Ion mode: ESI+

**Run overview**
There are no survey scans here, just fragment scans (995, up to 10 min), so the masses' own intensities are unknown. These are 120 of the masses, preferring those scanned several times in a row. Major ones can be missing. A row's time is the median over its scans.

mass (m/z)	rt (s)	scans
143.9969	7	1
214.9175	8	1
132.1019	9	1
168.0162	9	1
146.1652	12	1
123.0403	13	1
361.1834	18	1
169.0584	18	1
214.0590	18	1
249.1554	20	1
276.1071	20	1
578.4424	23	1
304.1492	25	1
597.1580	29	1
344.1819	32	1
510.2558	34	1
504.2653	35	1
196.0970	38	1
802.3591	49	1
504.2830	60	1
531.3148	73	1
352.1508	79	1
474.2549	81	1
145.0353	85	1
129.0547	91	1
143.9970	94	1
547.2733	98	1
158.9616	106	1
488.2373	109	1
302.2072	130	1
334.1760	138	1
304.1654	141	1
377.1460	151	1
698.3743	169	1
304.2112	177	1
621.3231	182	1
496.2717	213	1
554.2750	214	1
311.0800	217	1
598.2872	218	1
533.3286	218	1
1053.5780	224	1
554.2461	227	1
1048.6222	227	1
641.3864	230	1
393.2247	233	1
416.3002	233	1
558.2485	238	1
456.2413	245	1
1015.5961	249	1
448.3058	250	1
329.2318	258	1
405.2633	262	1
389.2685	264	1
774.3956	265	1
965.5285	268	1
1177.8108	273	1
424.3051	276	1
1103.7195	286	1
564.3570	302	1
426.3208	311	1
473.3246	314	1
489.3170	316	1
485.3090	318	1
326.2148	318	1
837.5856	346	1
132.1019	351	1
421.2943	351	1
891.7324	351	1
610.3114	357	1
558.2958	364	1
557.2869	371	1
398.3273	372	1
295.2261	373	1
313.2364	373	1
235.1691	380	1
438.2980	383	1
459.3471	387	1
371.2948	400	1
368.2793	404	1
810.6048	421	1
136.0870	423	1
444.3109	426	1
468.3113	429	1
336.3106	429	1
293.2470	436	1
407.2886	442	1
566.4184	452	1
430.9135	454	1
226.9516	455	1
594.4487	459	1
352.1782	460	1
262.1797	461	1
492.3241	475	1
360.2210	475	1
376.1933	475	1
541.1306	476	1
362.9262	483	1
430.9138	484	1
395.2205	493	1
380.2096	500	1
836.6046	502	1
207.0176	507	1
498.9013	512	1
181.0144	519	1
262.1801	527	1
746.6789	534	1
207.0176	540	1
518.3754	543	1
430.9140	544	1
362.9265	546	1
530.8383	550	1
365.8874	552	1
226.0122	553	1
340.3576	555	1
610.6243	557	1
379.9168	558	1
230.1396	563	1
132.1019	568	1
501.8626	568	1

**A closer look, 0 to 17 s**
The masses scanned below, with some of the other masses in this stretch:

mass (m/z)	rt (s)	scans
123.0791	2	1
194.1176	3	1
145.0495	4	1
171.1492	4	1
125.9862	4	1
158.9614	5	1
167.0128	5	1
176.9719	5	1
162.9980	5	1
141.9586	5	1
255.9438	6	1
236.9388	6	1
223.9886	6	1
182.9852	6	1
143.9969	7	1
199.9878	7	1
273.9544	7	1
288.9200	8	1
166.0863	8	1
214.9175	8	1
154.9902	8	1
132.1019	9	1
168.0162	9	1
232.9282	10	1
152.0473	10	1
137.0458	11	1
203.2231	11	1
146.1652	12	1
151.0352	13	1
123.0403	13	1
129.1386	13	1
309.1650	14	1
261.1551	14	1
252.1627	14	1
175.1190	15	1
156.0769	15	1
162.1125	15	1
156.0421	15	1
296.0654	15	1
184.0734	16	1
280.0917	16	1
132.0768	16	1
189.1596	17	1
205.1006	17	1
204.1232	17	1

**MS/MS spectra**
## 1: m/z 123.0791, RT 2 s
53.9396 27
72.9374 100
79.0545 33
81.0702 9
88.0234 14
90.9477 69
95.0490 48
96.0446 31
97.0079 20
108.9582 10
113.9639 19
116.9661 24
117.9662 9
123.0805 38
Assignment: Ion formula probably C8H11O+.

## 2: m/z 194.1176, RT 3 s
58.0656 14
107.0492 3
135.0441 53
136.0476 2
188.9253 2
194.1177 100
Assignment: [M]+ of C11H16NO2; best candidate, uncertain: (4-carboxyphenyl)methyl-trimethylazanium, C[N+](C)(C)Cc1ccc(C(=O)O)cc1. Estimated probability 0.58.
Assigned peaks:
  194.1177: C11H16NO2+ precursor
  135.0441: C8H7O2+
  107.0492: C7H7O+
  58.0656: C3H8N+
Ranked candidates for C11H16NO2 [M]+:
  (4-carboxyphenyl)methyl-trimethylazanium, C[N+](C)(C)Cc1ccc(C(=O)O)cc1 0.58
  (3-carboxyphenyl)methyl-trimethylazanium, C[N+](C)(C)Cc1cccc(C(=O)O)c1 0.06
  none of these 0.36

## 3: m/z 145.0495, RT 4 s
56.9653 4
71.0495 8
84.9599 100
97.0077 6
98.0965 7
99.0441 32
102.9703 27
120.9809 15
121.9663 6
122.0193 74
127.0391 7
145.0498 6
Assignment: Ion formula probably C6H9O4+. Much of the strong signal is not assigned to this ion.

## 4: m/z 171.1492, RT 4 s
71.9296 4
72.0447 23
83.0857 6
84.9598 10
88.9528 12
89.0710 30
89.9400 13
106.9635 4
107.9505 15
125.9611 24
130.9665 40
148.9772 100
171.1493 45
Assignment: Ion formula probably C9H19N2O+. Much of the strong signal is not assigned to this ion.

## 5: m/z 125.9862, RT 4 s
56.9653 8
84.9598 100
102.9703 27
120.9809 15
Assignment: Reads as calcium adduct ion (CaC3H4NO2+). Estimated probability 0.65.

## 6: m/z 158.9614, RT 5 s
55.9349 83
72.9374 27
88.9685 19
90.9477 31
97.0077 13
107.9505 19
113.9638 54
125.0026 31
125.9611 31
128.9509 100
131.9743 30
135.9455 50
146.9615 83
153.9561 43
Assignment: Reads as salt cluster ion. Estimated probability 0.80.

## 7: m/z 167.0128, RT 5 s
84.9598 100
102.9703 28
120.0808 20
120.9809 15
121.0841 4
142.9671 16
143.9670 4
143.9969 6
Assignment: Reads as calcium adduct ion (CaC5H7N2O2+). Estimated probability 0.86.

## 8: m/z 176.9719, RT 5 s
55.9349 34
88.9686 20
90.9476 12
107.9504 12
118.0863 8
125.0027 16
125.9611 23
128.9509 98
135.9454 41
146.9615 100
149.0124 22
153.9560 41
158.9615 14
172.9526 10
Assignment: Reads as inorganic or metal-containing ion. Estimated probability 0.80.

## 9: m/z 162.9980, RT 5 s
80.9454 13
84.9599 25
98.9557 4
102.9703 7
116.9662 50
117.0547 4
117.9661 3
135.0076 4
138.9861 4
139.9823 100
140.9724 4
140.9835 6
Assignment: Reads as inorganic or metal-containing ion. This scan alone may not settle the call. Estimated probability 0.78.

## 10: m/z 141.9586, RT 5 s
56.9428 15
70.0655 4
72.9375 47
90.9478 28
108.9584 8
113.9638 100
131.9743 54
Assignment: Reads as inorganic or metal-containing ion. Estimated probability 0.80.

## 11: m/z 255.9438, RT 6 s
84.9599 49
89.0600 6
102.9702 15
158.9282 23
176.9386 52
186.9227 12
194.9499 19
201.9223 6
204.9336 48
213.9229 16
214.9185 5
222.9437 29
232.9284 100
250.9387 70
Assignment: Reads as inorganic or metal-containing ion. Estimated probability 0.80.

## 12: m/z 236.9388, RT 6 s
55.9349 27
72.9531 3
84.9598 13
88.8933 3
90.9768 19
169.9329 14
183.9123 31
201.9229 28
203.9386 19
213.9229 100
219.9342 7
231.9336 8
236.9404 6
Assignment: Reads as inorganic or metal-containing ion. Estimated probability 0.80.

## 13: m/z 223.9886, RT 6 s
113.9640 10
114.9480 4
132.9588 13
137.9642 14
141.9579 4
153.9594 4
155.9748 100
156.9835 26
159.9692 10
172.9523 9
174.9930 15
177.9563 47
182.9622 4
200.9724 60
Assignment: Reads as inorganic or metal-containing ion. Estimated probability 0.80.

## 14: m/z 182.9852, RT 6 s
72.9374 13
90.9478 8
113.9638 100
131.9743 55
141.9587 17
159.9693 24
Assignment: Reads as inorganic or metal-containing ion. Estimated probability 0.80.

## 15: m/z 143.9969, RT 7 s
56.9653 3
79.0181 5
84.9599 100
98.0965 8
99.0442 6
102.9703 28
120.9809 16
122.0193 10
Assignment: Reads as inorganic or metal-containing ion. Estimated probability 0.80.

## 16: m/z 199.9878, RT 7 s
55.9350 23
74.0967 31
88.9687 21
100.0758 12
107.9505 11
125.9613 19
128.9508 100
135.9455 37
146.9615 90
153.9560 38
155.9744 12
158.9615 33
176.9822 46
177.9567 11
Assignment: Reads as inorganic or metal-containing ion. Estimated probability 0.80.

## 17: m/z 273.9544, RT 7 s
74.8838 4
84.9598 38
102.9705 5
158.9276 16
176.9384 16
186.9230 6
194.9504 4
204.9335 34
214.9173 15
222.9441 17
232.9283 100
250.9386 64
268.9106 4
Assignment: Reads as inorganic or metal-containing ion. Estimated probability 0.80.

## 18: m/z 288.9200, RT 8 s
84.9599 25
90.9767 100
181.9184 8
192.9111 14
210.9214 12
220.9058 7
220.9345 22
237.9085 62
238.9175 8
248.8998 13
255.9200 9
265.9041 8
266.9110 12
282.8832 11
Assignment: Reads as inorganic or metal-containing ion. Estimated probability 0.80.

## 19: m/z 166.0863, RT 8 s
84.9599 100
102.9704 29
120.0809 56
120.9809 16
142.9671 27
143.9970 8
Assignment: Ion formula C9H12NO2+; adduct and structure open. Much of the strong signal is not assigned to this ion.

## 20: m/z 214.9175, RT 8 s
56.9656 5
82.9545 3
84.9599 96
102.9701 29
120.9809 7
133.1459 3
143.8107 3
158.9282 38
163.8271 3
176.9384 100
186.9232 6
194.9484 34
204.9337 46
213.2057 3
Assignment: Reads as inorganic or metal-containing ion. Estimated probability 0.80.

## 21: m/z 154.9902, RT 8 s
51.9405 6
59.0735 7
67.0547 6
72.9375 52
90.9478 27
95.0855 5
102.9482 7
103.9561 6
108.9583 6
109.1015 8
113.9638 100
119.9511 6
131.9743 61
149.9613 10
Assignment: Reads as inorganic or metal-containing ion. Estimated probability 0.80.

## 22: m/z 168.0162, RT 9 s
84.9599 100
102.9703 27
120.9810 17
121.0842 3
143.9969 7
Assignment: Reads as inorganic or metal-containing ion. Estimated probability 0.80.

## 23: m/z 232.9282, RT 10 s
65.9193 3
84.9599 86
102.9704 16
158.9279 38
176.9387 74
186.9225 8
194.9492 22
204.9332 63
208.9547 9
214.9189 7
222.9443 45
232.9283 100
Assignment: Reads as inorganic or metal-containing ion. Estimated probability 0.80.

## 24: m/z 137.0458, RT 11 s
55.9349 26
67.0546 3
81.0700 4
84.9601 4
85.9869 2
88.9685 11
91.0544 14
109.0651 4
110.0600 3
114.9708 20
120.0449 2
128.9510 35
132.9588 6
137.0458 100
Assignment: Ion formula C5H5N4O+; adduct and structure open. This scan alone may not settle the call.

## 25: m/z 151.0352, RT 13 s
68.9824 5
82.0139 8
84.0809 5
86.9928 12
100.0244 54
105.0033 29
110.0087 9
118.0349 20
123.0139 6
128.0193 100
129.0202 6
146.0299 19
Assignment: Reads as magnesium adduct ion (MgC5H7N2O2+). Estimated probability 0.79.

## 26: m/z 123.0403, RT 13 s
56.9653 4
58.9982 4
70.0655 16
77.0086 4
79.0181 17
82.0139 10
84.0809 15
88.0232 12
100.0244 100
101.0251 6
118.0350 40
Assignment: Reads as magnesium adduct ion (MgC4H7N2O+). Estimated probability 0.60.

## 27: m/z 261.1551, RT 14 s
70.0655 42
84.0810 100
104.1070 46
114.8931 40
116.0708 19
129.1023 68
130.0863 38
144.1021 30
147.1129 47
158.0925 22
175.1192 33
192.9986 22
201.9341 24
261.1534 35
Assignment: Candidate ion formulas, none certain: C10H21N4O4+ 0.82. Top candidate: [M+H]+ of C10H20N4O4. Under C10H21N4O4+: peaks explained: 175.1192 C6H15N4O2+, 158.0925 C6H12N3O2+, 147.1129 C6H15N2O2+, 144.1021 C7H14NO2+, 130.0863 C6H12NO2+, 129.1023 C6H13N2O+, 116.0708 C5H10NO2+, 104.1070 C5H14NO+, 84.0810 C5H10N+, 70.0655 C4H8N+. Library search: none.

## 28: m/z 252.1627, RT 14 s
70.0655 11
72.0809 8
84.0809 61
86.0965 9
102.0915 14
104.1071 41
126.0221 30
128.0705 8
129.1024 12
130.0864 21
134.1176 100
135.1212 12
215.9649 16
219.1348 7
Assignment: Ion formula probably C11H26NO3S+. Estimated probability 0.54.
Assigned peaks:
  134.1176: C6H16NO2+
  130.0864: C6H12NO2+
  128.0705: C6H10NO2+
  126.0221: C2H8NO3S+
  104.1071: C5H14NO+
  102.0915: C5H12NO+
  86.0965: C5H12N+
  84.0809: C5H10N+
  72.0809: C4H10N+
  70.0655: C4H8N+

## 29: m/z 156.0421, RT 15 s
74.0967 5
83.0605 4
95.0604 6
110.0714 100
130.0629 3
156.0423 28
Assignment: Reads as inorganic or metal-containing ion. This scan alone may not settle the call. Estimated probability 0.78.

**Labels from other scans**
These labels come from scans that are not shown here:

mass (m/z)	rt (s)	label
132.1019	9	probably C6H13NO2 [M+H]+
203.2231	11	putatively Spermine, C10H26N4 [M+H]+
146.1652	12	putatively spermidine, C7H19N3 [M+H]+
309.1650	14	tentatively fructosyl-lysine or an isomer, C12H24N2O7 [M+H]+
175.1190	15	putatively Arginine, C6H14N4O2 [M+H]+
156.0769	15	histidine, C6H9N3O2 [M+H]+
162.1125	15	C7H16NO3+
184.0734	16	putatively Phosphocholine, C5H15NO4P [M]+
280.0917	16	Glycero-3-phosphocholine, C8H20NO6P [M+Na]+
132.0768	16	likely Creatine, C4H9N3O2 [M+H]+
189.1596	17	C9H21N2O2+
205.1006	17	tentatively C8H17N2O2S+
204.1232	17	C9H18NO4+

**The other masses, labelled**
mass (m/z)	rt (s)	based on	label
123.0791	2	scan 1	tentatively C8H11O+
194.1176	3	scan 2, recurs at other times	tentatively (4-carboxyphenyl)methyl-trimethylazanium, C11H16NO2 [M]+, usually a lab contaminant (perhaps background, or a peak's tail)
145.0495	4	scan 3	tentatively C6H9O4+ (the spectrum may be mixed)
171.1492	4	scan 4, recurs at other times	tentatively C9H19N2O+ (the spectrum may be mixed) (perhaps background, or a peak's tail)
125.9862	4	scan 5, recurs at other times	probably a calcium adduct ion (perhaps background, or a peak's tail)
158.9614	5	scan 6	probably a salt cluster ion
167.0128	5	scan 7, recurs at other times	probably a calcium adduct ion (perhaps background, or a peak's tail)
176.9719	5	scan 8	probably an inorganic or metal-containing ion
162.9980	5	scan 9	probably an inorganic or metal-containing ion
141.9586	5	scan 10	probably an inorganic or metal-containing ion
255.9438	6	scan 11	probably an inorganic or metal-containing ion
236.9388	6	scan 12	probably an inorganic or metal-containing ion
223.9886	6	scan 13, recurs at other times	probably an inorganic or metal-containing ion (perhaps background, or a peak's tail)
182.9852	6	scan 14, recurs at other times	probably an inorganic or metal-containing ion (perhaps background, or a peak's tail)
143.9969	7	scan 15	probably an inorganic or metal-containing ion
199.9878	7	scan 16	probably an inorganic or metal-containing ion
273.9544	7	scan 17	probably an inorganic or metal-containing ion
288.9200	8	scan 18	probably an inorganic or metal-containing ion
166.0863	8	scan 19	probably C9H12NO2+ (the spectrum may be mixed)
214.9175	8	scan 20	probably an inorganic or metal-containing ion
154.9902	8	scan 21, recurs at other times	probably an inorganic or metal-containing ion (perhaps background, or a peak's tail)
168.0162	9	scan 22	probably an inorganic or metal-containing ion
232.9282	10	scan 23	probably an inorganic or metal-containing ion
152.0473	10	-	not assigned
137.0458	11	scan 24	probably C5H5N4O+
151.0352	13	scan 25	probably a magnesium adduct ion
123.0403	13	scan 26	probably a magnesium adduct ion
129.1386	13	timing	probably [M+H-NH3]+ of the molecule that gives 146.1652 (putatively spermidine)
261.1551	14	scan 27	not assigned
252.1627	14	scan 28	tentatively C11H26NO3S+
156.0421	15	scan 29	probably an inorganic or metal-containing ion
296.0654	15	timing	probably [M+K]+ of the molecule that gives 280.0917 (Glycero-3-phosphocholine)

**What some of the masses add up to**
- At 12 s, 2 masses probably come from one molecule, putatively spermidine (C7H19N3): 146.1652 [M+H]+ and 129.1386 [M+H-NH3]+.
- At 16 s, 2 masses probably come from one molecule, Glycero-3-phosphocholine (C8H20NO6P): 280.0917 [M+Na]+ and 296.0654 [M+K]+.